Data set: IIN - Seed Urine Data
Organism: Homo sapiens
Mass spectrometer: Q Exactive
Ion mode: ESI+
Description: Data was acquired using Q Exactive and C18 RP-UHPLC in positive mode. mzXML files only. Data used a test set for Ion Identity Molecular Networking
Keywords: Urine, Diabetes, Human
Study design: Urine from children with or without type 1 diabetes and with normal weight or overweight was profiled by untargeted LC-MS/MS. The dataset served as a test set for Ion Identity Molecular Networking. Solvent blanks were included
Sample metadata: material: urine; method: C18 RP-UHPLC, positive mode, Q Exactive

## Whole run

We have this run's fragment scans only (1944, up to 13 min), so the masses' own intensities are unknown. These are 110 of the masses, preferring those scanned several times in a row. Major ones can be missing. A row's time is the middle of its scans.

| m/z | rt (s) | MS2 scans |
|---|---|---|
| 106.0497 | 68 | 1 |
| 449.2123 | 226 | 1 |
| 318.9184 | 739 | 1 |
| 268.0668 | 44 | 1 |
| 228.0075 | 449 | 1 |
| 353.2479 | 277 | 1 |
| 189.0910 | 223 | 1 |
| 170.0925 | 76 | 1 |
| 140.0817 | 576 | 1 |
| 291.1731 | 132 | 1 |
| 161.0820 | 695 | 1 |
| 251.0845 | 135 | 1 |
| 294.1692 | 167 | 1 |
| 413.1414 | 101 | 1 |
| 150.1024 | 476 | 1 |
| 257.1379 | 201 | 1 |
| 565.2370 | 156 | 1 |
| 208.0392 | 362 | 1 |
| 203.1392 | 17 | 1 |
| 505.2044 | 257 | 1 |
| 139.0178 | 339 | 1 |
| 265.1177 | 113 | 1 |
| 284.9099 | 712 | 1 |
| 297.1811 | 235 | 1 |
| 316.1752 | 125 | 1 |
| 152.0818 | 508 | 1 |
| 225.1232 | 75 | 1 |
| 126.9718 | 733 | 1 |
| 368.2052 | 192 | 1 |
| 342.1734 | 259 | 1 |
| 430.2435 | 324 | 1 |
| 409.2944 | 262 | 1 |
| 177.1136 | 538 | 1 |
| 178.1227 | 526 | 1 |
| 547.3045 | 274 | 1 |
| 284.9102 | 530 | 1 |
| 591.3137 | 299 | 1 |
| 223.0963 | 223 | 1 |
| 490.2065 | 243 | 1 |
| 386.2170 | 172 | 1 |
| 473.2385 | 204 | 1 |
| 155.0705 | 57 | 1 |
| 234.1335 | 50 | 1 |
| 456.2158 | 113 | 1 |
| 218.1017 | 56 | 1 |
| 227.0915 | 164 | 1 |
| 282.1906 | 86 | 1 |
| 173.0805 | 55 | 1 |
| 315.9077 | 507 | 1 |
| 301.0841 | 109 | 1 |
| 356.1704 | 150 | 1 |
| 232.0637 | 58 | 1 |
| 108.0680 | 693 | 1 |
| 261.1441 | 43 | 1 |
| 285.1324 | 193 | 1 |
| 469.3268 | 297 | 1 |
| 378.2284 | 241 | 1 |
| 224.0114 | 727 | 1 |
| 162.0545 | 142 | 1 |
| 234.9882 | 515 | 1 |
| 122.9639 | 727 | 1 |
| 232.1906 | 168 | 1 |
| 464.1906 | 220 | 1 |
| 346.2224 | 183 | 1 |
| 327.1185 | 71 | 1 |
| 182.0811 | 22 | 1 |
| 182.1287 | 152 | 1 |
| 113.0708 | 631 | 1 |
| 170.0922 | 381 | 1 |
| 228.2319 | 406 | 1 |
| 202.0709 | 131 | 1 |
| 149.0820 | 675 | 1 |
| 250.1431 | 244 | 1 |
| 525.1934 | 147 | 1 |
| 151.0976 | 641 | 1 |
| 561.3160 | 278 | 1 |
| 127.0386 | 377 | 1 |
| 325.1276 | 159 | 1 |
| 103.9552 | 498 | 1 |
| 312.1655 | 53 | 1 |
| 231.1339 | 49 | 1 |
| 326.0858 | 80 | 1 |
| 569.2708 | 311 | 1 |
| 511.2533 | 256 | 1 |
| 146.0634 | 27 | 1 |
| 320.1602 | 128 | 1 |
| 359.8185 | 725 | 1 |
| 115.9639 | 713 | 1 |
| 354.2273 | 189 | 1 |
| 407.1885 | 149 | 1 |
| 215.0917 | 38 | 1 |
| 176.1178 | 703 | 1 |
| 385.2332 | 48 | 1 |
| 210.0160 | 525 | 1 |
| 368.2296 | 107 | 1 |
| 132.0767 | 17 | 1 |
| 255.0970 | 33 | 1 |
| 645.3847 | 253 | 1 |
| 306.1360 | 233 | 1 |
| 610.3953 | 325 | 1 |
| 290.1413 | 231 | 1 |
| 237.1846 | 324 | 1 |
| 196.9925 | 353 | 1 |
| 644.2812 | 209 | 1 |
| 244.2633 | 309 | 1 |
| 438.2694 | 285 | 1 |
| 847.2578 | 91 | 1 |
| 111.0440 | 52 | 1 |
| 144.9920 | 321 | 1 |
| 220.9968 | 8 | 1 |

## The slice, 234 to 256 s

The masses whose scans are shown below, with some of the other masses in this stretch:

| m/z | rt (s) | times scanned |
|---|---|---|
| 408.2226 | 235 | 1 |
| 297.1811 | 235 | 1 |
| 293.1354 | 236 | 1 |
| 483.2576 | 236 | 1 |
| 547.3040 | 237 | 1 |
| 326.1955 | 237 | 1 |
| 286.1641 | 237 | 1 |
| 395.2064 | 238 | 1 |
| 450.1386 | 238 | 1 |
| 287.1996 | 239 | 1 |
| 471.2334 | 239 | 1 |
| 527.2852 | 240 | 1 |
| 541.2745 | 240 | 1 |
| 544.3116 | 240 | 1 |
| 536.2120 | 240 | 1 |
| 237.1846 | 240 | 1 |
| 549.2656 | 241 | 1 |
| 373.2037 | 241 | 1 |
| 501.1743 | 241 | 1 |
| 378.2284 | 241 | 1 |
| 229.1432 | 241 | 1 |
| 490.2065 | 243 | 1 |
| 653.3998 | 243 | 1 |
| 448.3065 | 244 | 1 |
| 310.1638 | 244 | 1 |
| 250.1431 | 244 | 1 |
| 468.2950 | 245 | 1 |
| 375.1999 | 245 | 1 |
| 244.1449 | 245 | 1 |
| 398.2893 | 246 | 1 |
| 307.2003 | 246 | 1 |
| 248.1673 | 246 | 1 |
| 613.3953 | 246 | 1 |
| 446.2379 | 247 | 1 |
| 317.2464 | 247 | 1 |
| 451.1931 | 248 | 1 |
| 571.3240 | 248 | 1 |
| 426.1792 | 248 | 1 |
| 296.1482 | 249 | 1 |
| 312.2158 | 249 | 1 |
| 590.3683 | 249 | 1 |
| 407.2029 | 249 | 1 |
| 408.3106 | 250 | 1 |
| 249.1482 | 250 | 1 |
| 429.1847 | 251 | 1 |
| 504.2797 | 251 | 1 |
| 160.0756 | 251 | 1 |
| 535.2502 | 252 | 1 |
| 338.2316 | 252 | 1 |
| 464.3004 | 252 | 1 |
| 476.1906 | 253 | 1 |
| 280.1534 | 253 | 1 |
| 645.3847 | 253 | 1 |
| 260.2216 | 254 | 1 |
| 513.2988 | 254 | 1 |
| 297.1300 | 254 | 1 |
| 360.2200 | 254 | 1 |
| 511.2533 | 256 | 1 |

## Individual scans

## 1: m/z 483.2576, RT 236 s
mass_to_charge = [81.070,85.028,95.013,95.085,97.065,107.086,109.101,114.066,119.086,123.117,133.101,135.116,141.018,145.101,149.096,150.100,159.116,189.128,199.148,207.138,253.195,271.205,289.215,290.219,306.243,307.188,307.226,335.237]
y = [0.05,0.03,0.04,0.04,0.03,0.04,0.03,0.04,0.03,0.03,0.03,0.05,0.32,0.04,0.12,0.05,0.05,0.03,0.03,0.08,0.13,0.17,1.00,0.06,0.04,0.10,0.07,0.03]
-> Tentative composition C25H39O9+. Confidence 0.57.
Ranked candidates for C25H38O9 [M+H]+:
0.40 11-beta-hydroxyandrosterone-3-glucuronide, CC12CC(O)C3C(CCC4CC(OC5OC(C(=O)O)C(O)C(O)C5O)CCC43C)C1CCC2=O
0.60 none of these
Peak formulas, by exact mass:
307.226 = C19H31O3+ (loss of C6H8O6)
289.215 = C19H29O2+ (loss of C6H10O7)
271.205 = C19H27O+
253.195 = C19H25+
207.138 = C13H19O2+
159.116 = C12H15+
149.096 = C10H13O+
141.018 = C6H5O4+
135.116 = C10H15+
107.086 = C8H11+
95.013 = C5H3O2+
81.070 = C6H9+

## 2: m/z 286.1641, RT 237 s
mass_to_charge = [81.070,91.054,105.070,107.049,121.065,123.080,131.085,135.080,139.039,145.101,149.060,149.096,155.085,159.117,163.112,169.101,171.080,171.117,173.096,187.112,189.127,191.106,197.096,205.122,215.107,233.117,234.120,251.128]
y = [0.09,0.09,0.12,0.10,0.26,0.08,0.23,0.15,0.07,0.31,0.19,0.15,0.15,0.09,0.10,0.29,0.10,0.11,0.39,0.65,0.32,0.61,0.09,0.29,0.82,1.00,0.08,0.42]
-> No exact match. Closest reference: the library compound, C=C1C(=O)OC2C1CCC(C)C1(CCC(=O)O1)C2(C)O ([M+NH4]+ 298.1649), shifted by -12.0000 (-C). (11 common, 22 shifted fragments) Likely C14H20O5, observed as [M+NH4]+. The link is tentative.
Peak formulas, by exact mass:
251.128 = C14H19O4+ (loss of H2O + NH3)
233.117 = C14H17O3+ (loss of 2 H2O + NH3)
215.107 = C14H15O2+
205.122 = C13H17O2+
191.106 = C12H15O2+
189.127 = C13H17O+
187.112 = C13H15O+
173.096 = C12H13O+
171.117 = C13H15+
169.101 = C13H13+
163.112 = C11H15O+ (loss of C3H9NO4)
159.117 = C12H15+
149.096 = C10H13O+ (loss of C4H11NO4)
149.060 = C9H9O2+
145.101 = C11H13+
135.080 = C9H11O+ (loss of C5H13NO4)
131.085 = C10H11+
121.065 = C8H9O+ (loss of C6H15NO4)
107.049 = C7H7O+ (loss of C7H17NO4)
105.070 = C8H9+ (loss of C6H15NO5)
91.054 = C7H7+ (loss of C7H17NO5)
81.070 = C6H9+

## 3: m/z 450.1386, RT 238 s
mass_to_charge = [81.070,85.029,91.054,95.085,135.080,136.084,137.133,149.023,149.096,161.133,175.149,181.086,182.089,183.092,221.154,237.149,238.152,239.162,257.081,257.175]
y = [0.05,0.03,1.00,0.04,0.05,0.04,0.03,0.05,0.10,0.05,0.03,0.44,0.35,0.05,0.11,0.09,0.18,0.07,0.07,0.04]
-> Small ions: 161.133 C12H17+, 149.096 C10H13O+, 135.080 C9H11O+, 91.054 C7H7+. Possible markers: 91.054 (benzyl or tropylium).

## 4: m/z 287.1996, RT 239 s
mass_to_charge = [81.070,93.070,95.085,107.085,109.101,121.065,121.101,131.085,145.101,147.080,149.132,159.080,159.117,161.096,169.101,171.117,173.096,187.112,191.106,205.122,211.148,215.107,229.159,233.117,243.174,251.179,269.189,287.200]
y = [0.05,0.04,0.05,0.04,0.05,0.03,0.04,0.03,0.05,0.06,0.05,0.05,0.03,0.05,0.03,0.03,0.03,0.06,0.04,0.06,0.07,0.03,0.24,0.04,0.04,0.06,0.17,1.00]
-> Tentative composition C19H27O2+. Confidence 0.81.
Peak formulas, by exact mass:
287.200 = precursor
269.189 = C19H25O+ (loss of H2O)
251.179 = C19H23+ (loss of 2 H2O)
243.174 = C17H23O+ (loss of C2H4O)
229.159 = C16H21O+ (loss of C3H6O)
215.107 = C14H15O2+ (loss of C5H12)
211.148 = C16H19+ (loss of C3H8O2)
205.122 = C13H17O2+ (loss of C6H10)
191.106 = C12H15O2+ (loss of C7H12)
187.112 = C13H15O+ (loss of C6H12O)
173.096 = C12H13O+ (loss of C7H14O)
171.117 = C13H15+ (loss of C6H12O2)
169.101 = C13H13+ (loss of C6H14O2)
161.096 = C11H13O+ (loss of C8H14O)
159.117 = C12H15+ (loss of C7H12O2)
159.080 = C11H11O+ (loss of C8H16O)
149.132 = C11H17+ (loss of C8H10O2)
147.080 = C10H11O+ (loss of C9H16O)
145.101 = C11H13+ (loss of C8H14O2)
131.085 = C10H11+ (loss of C9H16O2)
121.101 = C9H13+ (loss of C10H14O2)
121.065 = C8H9O+ (loss of C11H18O)
109.101 = C8H13+ (loss of C11H14O2)
107.085 = C8H11+ (loss of C11H16O2)
95.085 = C7H11+ (loss of C12H16O2)
93.070 = C7H9+ (loss of C12H18O2)
81.070 = C6H9+

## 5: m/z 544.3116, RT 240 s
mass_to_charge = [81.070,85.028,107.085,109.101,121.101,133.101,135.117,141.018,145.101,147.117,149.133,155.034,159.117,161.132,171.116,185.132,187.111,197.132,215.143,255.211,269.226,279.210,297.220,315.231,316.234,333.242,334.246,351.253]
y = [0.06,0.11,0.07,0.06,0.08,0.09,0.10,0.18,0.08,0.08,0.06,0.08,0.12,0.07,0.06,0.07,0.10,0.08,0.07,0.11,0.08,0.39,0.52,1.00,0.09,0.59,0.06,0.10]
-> C27H46NO10+; most likely C27H42O10 as [M+NH4]+. No structure assigned. Confidence 0.94.
Peak formulas, by exact mass:
351.253 = C21H35O4+ (loss of C6H11NO6)
333.242 = C21H33O3+
315.231 = C21H31O2+
297.220 = C21H29O+
279.210 = C21H27+
269.226 = C20H29+
255.211 = C19H27+
215.143 = C15H19O+
197.132 = C15H17+
187.111 = C13H15O+
185.132 = C14H17+
171.116 = C13H15+
161.132 = C12H17+
159.117 = C12H15+
155.034 = C7H7O4+
149.133 = C11H17+
147.117 = C11H15+
145.101 = C11H13+
141.018 = C6H5O4+
135.117 = C10H15+
133.101 = C10H13+
121.101 = C9H13+
109.101 = C8H13+
107.085 = C8H11+
85.028 = C4H5O2+
81.070 = C6H9+

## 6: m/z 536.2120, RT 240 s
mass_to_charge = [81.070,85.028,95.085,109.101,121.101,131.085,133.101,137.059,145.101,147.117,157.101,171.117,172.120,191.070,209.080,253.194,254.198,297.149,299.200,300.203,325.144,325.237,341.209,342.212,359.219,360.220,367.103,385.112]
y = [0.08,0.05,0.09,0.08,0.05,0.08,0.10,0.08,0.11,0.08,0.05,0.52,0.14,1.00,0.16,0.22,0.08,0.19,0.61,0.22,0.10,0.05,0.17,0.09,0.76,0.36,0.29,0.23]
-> Tentative composition C26H34NO11+. Confidence 0.59.
Peak formulas, by exact mass:
385.112 = C17H21O10+ (loss of C9H13NO)
367.103 = C17H19O9+ (loss of C9H15NO2)
325.144 = C20H21O4+
299.200 = C20H27O2+
297.149 = C19H21O3+
253.194 = C19H25+
209.080 = C11H13O4+
191.070 = C11H11O3+
171.117 = C13H15+
157.101 = C12H13+
147.117 = C11H15+
145.101 = C11H13+
137.059 = C8H9O2+
133.101 = C10H13+
131.085 = C10H11+
121.101 = C9H13+
109.101 = C8H13+
95.085 = C7H11+
85.028 = C4H5O2+
81.070 = C6H9+

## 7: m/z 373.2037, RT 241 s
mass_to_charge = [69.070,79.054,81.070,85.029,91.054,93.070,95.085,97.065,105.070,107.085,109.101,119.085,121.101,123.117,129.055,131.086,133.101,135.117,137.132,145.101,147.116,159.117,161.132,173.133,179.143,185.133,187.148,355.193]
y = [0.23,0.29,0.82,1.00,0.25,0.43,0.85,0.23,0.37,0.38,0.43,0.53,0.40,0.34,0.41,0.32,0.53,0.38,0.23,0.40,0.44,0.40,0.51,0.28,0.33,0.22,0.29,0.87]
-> Formula only (level 4): ion C19H33O5S+; adduct uncertain.
Peak formulas, by exact mass:
355.193 = C19H31O4S+ (loss of H2O)
187.148 = C14H19+
185.133 = C14H17+
179.143 = C12H19O+ (loss of C7H14O4S)
173.133 = C13H17+
161.132 = C12H17+
159.117 = C12H15+
147.116 = C11H15+
145.101 = C11H13+
137.132 = C10H17+
135.117 = C10H15+
133.101 = C10H13+
131.086 = C10H11+
129.055 = C6H9O3+
123.117 = C9H15+
121.101 = C9H13+
119.085 = C9H11+
109.101 = C8H13+
107.085 = C8H11+
105.070 = C8H9+
97.065 = C6H9O+
95.085 = C7H11+
93.070 = C7H9+
91.054 = C7H7+
85.029 = C4H5O2+
81.070 = C6H9+
79.054 = C6H7+
69.070 = C5H9+

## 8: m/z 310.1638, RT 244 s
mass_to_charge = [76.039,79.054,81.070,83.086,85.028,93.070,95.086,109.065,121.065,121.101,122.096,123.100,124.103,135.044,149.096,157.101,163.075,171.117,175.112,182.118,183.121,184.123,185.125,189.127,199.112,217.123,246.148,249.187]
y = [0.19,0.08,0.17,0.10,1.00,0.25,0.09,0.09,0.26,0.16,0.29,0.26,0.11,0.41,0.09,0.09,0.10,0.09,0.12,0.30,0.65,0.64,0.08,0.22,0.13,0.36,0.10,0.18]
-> Tentative composition C16H24NO5+. This scan alone may not settle the call. Confidence 0.88.
Peak formulas, by exact mass:
246.148 = C15H20NO2+ (loss of CH2O2 + H2O)
217.123 = C14H17O2+ (loss of C2H7NO3)
199.112 = C14H15O+
189.127 = C13H17O+ (loss of C3H7NO4)
182.118 = C10H16NO2+ (loss of C6H8O3)
175.112 = C12H15O+ (loss of C4H9NO4)
171.117 = C13H15+ (loss of C3H9NO5)
163.075 = C10H11O2+ (loss of C6H13NO3)
157.101 = C12H13+ (loss of C4H11NO5)
149.096 = C10H13O+ (loss of C6H11NO4)
135.044 = C8H7O2+ (loss of C8H17NO3)
122.096 = C8H12N+ (loss of C8H12O5)
121.101 = C9H13+ (loss of C7H11NO5)
121.065 = C8H9O+ (loss of C8H15NO4)
109.065 = C7H9O+
95.086 = C7H11+
93.070 = C7H9+
85.028 = C4H5O2+
83.086 = C6H11+
81.070 = C6H9+
79.054 = C6H7+
76.039 = C2H6NO2+

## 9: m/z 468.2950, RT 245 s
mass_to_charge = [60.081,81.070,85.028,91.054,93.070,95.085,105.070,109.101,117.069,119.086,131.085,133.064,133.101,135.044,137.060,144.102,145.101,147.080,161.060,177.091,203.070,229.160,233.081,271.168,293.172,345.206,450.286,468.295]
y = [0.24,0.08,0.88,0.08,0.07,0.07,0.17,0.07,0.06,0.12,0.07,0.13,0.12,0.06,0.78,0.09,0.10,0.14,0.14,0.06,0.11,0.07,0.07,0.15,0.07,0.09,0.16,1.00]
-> The ion is C25H42NO7+. Confidence 1.00.
Peak formulas, by exact mass:
468.295 = precursor
450.286 = C25H40NO6+ (loss of H2O)
233.081 = C13H13O4+
229.160 = C16H21O+
203.070 = C12H11O3+
177.091 = C11H13O2+
161.060 = C10H9O2+
147.080 = C10H11O+
145.101 = C11H13+
144.102 = C7H14NO2+
137.060 = C8H9O2+
135.044 = C8H7O2+
133.101 = C10H13+
133.064 = C9H9O+
131.085 = C10H11+
119.086 = C9H11+
117.069 = C9H9+
109.101 = C8H13+
105.070 = C8H9+
95.085 = C7H11+
93.070 = C7H9+
91.054 = C7H7+
85.028 = C4H5O2+
81.070 = C6H9+
60.081 = C3H10N+

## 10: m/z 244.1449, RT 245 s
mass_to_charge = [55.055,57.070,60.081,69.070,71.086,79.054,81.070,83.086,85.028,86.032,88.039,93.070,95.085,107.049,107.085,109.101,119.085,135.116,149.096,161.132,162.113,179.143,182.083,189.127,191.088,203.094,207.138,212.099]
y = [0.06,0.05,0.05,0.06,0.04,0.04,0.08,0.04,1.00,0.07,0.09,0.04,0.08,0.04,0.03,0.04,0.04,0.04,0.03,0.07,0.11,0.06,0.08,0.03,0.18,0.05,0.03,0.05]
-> Small ions: 161.132 C12H17+, 95.085 C7H11+, 81.070 C6H9+, 69.070 C5H9+, 55.055 C4H7+. Formula candidates: C12H23NO2P+, score 0.09.

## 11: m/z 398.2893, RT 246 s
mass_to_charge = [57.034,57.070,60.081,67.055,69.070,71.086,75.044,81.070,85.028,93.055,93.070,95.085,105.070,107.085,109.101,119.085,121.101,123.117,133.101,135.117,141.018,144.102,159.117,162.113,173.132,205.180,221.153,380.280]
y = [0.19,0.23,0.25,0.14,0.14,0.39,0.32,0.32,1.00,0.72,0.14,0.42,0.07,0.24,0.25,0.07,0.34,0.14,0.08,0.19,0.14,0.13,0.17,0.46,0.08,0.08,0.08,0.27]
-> Lipid: CAR 15:2;O (C22H39NO5, [M+H]+).
Peak formulas, by exact mass:
380.280 = C22H38NO4+ (loss of H2O)
221.153 = C14H21O2+ (loss of C8H19NO3)
205.180 = C11H25O3+ (loss of C11H15NO2)
173.132 = C13H17+
162.113 = C7H16NO3+
159.117 = C12H15+
144.102 = C7H14NO2+
141.018 = C6H5O4+
135.117 = C10H15+
133.101 = C10H13+
123.117 = C9H15+
121.101 = C9H13+
119.085 = C9H11+
109.101 = C8H13+
107.085 = C8H11+
105.070 = C8H9+
95.085 = C7H11+
93.070 = C7H9+
93.055 = C3H9O3+
85.028 = C4H5O2+
81.070 = C6H9+
75.044 = C3H7O2+
71.086 = C5H11+
69.070 = C5H9+
67.055 = C5H7+
60.081 = C3H10N+
57.070 = C4H9+
57.034 = C3H5O+

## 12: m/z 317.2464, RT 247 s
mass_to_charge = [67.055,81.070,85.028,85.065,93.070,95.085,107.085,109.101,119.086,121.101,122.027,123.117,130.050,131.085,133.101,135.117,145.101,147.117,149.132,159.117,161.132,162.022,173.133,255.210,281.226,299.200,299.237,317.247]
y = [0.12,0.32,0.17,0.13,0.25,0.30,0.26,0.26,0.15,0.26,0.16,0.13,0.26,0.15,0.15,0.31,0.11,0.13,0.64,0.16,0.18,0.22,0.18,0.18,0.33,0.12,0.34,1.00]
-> The ion is C21H33O2+. Confidence 1.00.
Peak formulas, by exact mass:
317.247 = precursor
299.237 = C21H31O+ (loss of H2O)
281.226 = C21H29+ (loss of 2 H2O)
255.210 = C19H27+ (loss of C2H6O2)
173.133 = C13H17+ (loss of C8H16O2)
161.132 = C12H17+ (loss of C9H16O2)
159.117 = C12H15+ (loss of C9H18O2)
149.132 = C11H17+ (loss of C10H16O2)
147.117 = C11H15+ (loss of C10H18O2)
145.101 = C11H13+ (loss of C10H20O2)
135.117 = C10H15+ (loss of C11H18O2)
133.101 = C10H13+ (loss of C11H20O2)
131.085 = C10H11+ (loss of C11H22O2)
123.117 = C9H15+ (loss of C12H18O2)
121.101 = C9H13+ (loss of C12H20O2)
119.086 = C9H11+ (loss of C12H22O2)
109.101 = C8H13+
107.085 = C8H11+
95.085 = C7H11+
93.070 = C7H9+
85.065 = C5H9O+
85.028 = C4H5O2+
81.070 = C6H9+
67.055 = C5H7+

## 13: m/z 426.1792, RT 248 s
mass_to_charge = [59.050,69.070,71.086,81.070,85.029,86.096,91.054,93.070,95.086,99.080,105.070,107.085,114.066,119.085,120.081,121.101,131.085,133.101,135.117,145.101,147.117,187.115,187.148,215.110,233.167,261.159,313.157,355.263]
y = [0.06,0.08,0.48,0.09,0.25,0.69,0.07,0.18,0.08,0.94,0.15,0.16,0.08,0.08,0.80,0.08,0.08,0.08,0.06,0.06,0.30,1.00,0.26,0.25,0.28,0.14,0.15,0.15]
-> Small ions: 147.117 C11H15+, 145.101 C11H13+, 135.117 C10H15+, 133.101 C10H13+, 131.085 C10H11+, 121.101 C9H13+, 120.081 C8H10N+, 119.085 C9H11+, 114.066 C4H8N3O+, 107.085 C8H11+, 105.070 C8H9+, 99.080 C6H11O+, 95.086 C7H11+, 93.070 C7H9+, 91.054 C7H7+, 86.096 C5H12N+, 85.029 C4H5O2+, 81.070 C6H9+, 71.086 C5H11+, 69.070 C5H9+, 59.050 C3H7O+. Possible markers: 120.081 (phenylalanine immonium), 86.096 (leucine or isoleucine immonium).

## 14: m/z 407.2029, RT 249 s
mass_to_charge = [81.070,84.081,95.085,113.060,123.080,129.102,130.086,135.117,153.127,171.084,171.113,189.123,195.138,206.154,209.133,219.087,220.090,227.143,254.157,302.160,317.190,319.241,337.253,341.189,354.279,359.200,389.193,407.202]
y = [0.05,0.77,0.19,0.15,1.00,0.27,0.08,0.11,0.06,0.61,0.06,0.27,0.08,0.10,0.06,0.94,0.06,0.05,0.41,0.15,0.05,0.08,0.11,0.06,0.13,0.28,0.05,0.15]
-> C18H35N2O4S2+; most likely C18H34N2O4S2 as [M+H]+. No structure assigned. Confidence 0.91. Likely class: Carboxylic acids and derivatives.
Ranked candidates for C18H34N2O4S2 [M+H]+:
0.12 CSCCC(CCCCC(=O)NCCCCC(NC(C)=O)C(=O)O)SC (in silico)
0.88 none of these
Peak formulas, by exact mass:
407.202 = precursor
389.193 = C18H33N2O3S2+ (loss of H2O)
359.200 = C17H31N2O4S+ (loss of CH4S)
341.189 = C17H29N2O3S+
319.241 = C16H35N2O2S+ (loss of C2O2S)
317.190 = C15H29N2O3S+ (loss of C3H6OS)
302.160 = C15H28NOS2+ (loss of C3H7NO3)
254.157 = C14H24NOS+ (loss of C4H11NO3S)
227.143 = C16H19O+
219.087 = C10H19OS2+ (loss of C8H16N2O3)
206.154 = C13H20NO+
195.138 = C12H19O2+
189.123 = C8H17N2O3+
171.113 = C8H15N2O2+
171.084 = C9H15OS+
153.127 = C10H17O+
135.117 = C10H15+
130.086 = C6H12NO2+
129.102 = C6H13N2O+
123.080 = C8H11O+
113.060 = C6H9O2+
95.085 = C7H11+
84.081 = C5H10N+
81.070 = C6H9+

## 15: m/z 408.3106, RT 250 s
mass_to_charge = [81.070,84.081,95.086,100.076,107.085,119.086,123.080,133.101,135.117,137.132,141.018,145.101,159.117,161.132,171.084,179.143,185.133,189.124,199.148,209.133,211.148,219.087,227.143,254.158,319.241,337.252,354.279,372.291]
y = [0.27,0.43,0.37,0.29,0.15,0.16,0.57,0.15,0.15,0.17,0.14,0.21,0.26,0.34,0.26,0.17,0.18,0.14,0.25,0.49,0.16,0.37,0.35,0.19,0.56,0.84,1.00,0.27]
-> C24H42NO4+; most likely C24H41NO4 as [M+H]+. No structure assigned. Confidence 0.80. Likely class: Steroids and steroid derivatives.
Ranked candidates for C24H41NO4 [M+H]+:
0.13 CC(CCC(N)=O)C1CCC2C3C(O)CC4CC(O)CCC4(C)C3CC(O)C12C
0.87 none of these
Peak formulas, by exact mass:
372.291 = C24H38NO2+ (loss of 2 H2O)
354.279 = C24H36NO+ (loss of 3 H2O)
337.252 = C24H33O+
319.241 = C24H31+
211.148 = C16H19+
209.133 = C16H17+
199.148 = C15H19+
185.133 = C14H17+
179.143 = C12H19O+
161.132 = C12H17+
159.117 = C12H15+
145.101 = C11H13+
141.018 = C6H5O4+
137.132 = C10H17+
135.117 = C10H15+
133.101 = C10H13+
123.080 = C8H11O+
119.086 = C9H11+
107.085 = C8H11+
100.076 = C5H10NO+
95.086 = C7H11+
84.081 = C5H10N+
81.070 = C6H9+

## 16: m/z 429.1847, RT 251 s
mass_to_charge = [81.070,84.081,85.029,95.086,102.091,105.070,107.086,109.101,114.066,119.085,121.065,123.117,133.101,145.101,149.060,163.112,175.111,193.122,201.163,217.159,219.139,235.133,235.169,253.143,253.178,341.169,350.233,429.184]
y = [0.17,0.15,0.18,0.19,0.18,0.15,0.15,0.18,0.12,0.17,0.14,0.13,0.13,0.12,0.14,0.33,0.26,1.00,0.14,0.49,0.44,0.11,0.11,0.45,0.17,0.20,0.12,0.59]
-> Comes out with scan 14, and together they fit one molecule, C18H34N2O4S2, as [M+H]+ there and [M+Na]+ here. The ion is then C18H34N2NaO4S2+.
Peak formulas, by exact mass:
429.184 = precursor
341.169 = C15H30N2NaOS2+ (loss of C3H4O3)
253.178 = C13H26NaO3+ (loss of C5H8N2OS2)
253.143 = C14H21O4+
235.169 = C15H23O2+
235.133 = C14H19O3+
219.139 = C14H19O2+
217.159 = C15H21O+
201.163 = C15H21+
193.122 = C12H17O2+
175.111 = C12H15O+
163.112 = C11H15O+
149.060 = C9H9O2+
145.101 = C11H13+
133.101 = C10H13+
123.117 = C9H15+
121.065 = C8H9O+
119.085 = C9H11+
109.101 = C8H13+
107.086 = C8H11+
105.070 = C8H9+
102.091 = C5H12NO+
95.086 = C7H11+
85.029 = C4H5O2+
84.081 = C5H10N+
81.070 = C6H9+

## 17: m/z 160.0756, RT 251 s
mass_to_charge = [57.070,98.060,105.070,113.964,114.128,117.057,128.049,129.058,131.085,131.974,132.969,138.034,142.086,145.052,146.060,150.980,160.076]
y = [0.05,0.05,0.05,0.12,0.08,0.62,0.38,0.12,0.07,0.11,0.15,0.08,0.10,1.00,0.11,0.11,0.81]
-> The ion is C10H10NO+. Confidence 0.99.
Peak formulas, by exact mass:
160.076 = precursor
146.060 = C9H8NO+ (loss of CH2)
145.052 = C9H7NO+•
129.058 = C9H7N+•
128.049 = C9H6N+ (loss of CH4O)
117.057 = C8H7N+•
105.070 = C8H9+ (loss of C2HNO)

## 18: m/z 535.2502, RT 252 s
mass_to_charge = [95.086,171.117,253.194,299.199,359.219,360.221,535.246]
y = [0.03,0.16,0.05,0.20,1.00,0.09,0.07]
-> C26H40NaO10+; most likely C26H40O10 as [M+Na]+. No structure assigned. Confidence 0.95.
Peak formulas, by exact mass:
535.246 = precursor
359.219 = C20H32NaO4+ (loss of C6H8O6)
253.194 = C19H25+
171.117 = C13H15+

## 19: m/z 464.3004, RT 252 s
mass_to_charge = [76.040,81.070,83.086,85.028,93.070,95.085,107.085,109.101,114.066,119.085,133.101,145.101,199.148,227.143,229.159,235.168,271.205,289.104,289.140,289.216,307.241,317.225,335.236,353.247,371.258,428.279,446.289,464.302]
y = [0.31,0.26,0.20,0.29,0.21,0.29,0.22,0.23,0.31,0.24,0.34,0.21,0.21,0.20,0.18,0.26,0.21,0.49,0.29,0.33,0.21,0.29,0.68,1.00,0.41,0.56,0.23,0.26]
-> C26H42NO6+; most likely C26H41NO6 as [M+H]+. No structure assigned. Confidence 0.92. Likely class: Steroids and steroid derivatives.
Ranked candidates for C26H41NO6 [M+H]+:
0.10 CC(CCC(=O)NCC(=O)O)C1CCC2C3C(O)CC4CC(O)CCC4(C)C3CC(=O)C12C (in silico)
0.90 none of these
Peak formulas, by exact mass:
464.302 = precursor
446.289 = C26H40NO5+ (loss of H2O)
428.279 = C26H38NO4+ (loss of 2 H2O)
371.258 = C24H35O3+ (loss of C2H7NO3)
353.247 = C24H33O2+
335.236 = C24H31O+
317.225 = C24H29+
307.241 = C23H31+
289.216 = C19H29O2+ (loss of C7H13NO4)
271.205 = C19H27O+ (loss of C7H15NO5)
229.159 = C16H21O+
227.143 = C16H19O+
199.148 = C15H19+
145.101 = C11H13+
133.101 = C10H13+
119.085 = C9H11+
109.101 = C8H13+
107.085 = C8H11+
95.085 = C7H11+
93.070 = C7H9+
85.028 = C4H5O2+
83.086 = C6H11+
81.070 = C6H9+
76.040 = C2H6NO2+

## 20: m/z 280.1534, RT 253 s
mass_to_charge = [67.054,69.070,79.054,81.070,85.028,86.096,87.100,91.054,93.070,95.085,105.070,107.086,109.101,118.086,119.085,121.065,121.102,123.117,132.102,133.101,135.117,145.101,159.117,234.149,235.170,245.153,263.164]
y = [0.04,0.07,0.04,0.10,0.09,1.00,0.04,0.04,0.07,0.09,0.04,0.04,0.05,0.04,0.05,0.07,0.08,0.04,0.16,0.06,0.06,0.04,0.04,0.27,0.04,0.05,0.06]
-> The ion is C15H22NO4+. Confidence 1.00. Likely class: Carboxylic acids and derivatives.
Peak formulas, by exact mass:
234.149 = C14H20NO2+ (loss of CH2O2)
159.117 = C12H15+ (loss of C3H7NO4)
135.117 = C10H15+ (loss of C5H7NO4)
133.101 = C10H13+ (loss of C5H9NO4)
132.102 = C6H14NO2+ (loss of C9H8O2)
123.117 = C9H15+ (loss of C6H7NO4)
121.102 = C9H13+ (loss of C6H9NO4)
121.065 = C8H9O+ (loss of C7H13NO3)
119.085 = C9H11+ (loss of C6H11NO4)
118.086 = C5H12NO2+ (loss of C10H10O2)
109.101 = C8H13+ (loss of C7H9NO4)
107.086 = C8H11+ (loss of C7H11NO4)
105.070 = C8H9+ (loss of C7H13NO4)
95.085 = C7H11+ (loss of C8H11NO4)
93.070 = C7H9+ (loss of C8H13NO4)
86.096 = C5H12N+ (loss of C10H10O4)
85.028 = C4H5O2+ (loss of C11H17NO2)
81.070 = C6H9+ (loss of C9H13NO4)
79.054 = C6H7+
69.070 = C5H9+

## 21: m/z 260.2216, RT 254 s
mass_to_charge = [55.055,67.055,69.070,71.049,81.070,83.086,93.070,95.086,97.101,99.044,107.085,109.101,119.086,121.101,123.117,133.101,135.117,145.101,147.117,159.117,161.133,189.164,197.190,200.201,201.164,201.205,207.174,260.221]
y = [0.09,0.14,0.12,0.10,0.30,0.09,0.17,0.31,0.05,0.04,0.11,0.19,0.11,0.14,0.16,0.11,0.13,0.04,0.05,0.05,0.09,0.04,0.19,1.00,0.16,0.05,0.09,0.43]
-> The ion is C14H30NO3+. Confidence 0.98.
Peak formulas, by exact mass:
260.221 = precursor
207.174 = C14H23O+ (loss of 2 H2O + NH3)
200.201 = C12H26NO+ (loss of C2H4O2)
197.190 = C13H25O+ (loss of CH5NO2)
189.164 = C14H21+
161.133 = C12H17+
147.117 = C11H15+
135.117 = C10H15+
133.101 = C10H13+
123.117 = C9H15+
121.101 = C9H13+
119.086 = C9H11+
109.101 = C8H13+
107.085 = C8H11+
99.044 = C5H7O2+
97.101 = C7H13+ (loss of C7H17NO3)
95.086 = C7H11+
93.070 = C7H9+
83.086 = C6H11+ (loss of C8H19NO3)
81.070 = C6H9+
71.049 = C4H7O+ (loss of C10H23NO2)
69.070 = C5H9+ (loss of C9H21NO3)
67.055 = C5H7+
55.055 = C4H7+

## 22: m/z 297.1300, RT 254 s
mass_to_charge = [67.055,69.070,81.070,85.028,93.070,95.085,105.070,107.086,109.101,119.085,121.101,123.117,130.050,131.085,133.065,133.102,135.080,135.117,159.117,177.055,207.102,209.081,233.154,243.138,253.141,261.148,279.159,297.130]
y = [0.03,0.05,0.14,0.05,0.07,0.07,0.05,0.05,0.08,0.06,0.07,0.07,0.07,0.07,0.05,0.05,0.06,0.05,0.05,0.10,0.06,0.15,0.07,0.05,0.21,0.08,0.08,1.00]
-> Tentative composition C13H22NaO6+. Another ion of the same compound would help confirm this. Confidence 0.58.
Peak formulas, by exact mass:
297.130 = precursor
253.141 = C12H22NaO4+ (loss of CO2)
209.081 = C11H13O4+
207.102 = C12H15O3+
177.055 = C10H9O3+
159.117 = C12H15+
135.117 = C10H15+ (loss of C3H7NaO6)
135.080 = C9H11O+
133.102 = C10H13+
133.065 = C9H9O+
131.085 = C10H11+
123.117 = C9H15+ (loss of C4H7NaO6)
121.101 = C9H13+ (loss of C4H9NaO6)
119.085 = C9H11+
109.101 = C8H13+ (loss of C5H9NaO6)
107.086 = C8H11+ (loss of C5H11NaO6)
105.070 = C8H9+
95.085 = C7H11+
93.070 = C7H9+
85.028 = C4H5O2+
81.070 = C6H9+
69.070 = C5H9+
67.055 = C5H7+

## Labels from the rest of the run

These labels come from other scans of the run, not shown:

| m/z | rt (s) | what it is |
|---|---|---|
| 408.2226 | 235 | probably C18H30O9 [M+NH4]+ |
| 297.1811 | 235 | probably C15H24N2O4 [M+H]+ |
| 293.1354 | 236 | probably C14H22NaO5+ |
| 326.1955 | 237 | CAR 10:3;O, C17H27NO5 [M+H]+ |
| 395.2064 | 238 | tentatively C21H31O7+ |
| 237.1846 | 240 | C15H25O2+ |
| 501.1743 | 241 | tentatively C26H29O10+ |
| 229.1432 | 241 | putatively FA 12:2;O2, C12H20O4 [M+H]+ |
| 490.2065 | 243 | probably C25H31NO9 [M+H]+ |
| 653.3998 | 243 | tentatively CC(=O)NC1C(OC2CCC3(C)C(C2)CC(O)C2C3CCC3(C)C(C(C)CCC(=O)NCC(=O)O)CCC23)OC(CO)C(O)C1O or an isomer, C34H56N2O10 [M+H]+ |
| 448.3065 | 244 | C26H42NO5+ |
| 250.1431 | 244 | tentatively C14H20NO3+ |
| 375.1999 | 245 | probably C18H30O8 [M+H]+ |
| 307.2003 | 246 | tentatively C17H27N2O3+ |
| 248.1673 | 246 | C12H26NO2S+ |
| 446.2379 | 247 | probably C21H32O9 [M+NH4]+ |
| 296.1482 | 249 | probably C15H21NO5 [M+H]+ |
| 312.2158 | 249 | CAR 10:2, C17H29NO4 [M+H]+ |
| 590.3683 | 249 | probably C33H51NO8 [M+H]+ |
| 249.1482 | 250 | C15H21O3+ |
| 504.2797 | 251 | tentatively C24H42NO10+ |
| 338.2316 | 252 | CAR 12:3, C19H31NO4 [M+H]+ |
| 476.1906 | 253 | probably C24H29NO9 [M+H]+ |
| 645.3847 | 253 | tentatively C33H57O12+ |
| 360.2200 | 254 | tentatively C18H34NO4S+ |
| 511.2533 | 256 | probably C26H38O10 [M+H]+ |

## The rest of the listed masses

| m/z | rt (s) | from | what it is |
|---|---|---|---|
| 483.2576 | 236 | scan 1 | tentatively C25H39O9+ |
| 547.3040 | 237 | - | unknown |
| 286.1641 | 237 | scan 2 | probably C14H20O5 [M+NH4]+ |
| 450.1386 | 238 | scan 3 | unknown |
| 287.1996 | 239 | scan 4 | tentatively C19H27O2+ |
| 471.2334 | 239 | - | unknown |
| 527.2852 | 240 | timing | probably [M+H]+ of the molecule that gives 544.3116 (C27H42O10) |
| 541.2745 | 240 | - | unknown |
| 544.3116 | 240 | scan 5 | probably C27H42O10 [M+NH4]+ |
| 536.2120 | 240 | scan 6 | tentatively C26H34NO11+ |
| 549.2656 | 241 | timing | probably [M+Na]+ of the molecule that gives 544.3116 (C27H42O10) |
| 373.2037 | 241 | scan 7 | C19H33O5S+ |
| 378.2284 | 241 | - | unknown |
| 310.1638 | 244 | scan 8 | tentatively C16H24NO5+ |
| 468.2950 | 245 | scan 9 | C25H42NO7+ |
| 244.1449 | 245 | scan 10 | unknown |
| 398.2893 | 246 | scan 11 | CAR 15:2;O, C22H39NO5 [M+H]+ |
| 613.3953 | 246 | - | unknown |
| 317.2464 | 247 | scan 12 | C21H33O2+ |
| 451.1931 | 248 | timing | probably [M+Na]+ of the molecule that gives 446.2379 (C21H32O9) |
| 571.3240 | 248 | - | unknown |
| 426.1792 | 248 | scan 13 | unknown |
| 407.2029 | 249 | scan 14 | probably C18H34N2O4S2 [M+H]+ |
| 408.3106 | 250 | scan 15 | probably C24H41NO4 [M+H]+ |
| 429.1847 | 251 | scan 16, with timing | probably [M+Na]+ of the molecule that gives 407.2029 (C18H34N2O4S2) |
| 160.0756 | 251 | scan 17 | C10H10NO+ |
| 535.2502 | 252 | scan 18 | probably C26H40O10 [M+Na]+ |
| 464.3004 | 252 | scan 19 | probably C26H41NO6 [M+H]+ |
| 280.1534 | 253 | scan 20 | C15H22NO4+ |
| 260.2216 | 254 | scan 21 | C14H30NO3+ |
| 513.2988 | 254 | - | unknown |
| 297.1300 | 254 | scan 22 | tentatively C13H22NaO6+ |

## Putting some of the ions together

- At 240 s, 3 masses probably come from one molecule, C27H42O10: 544.3116 [M+NH4]+, 527.2852 [M+H]+ and 549.2656 [M+Na]+.
- At 247 s, 2 masses probably come from one molecule, C21H32O9: 446.2379 [M+NH4]+ and 451.1931 [M+Na]+.
- At 249 s, 2 masses probably come from one molecule, C18H34N2O4S2: 407.2029 [M+H]+ and 429.1847 [M+Na]+.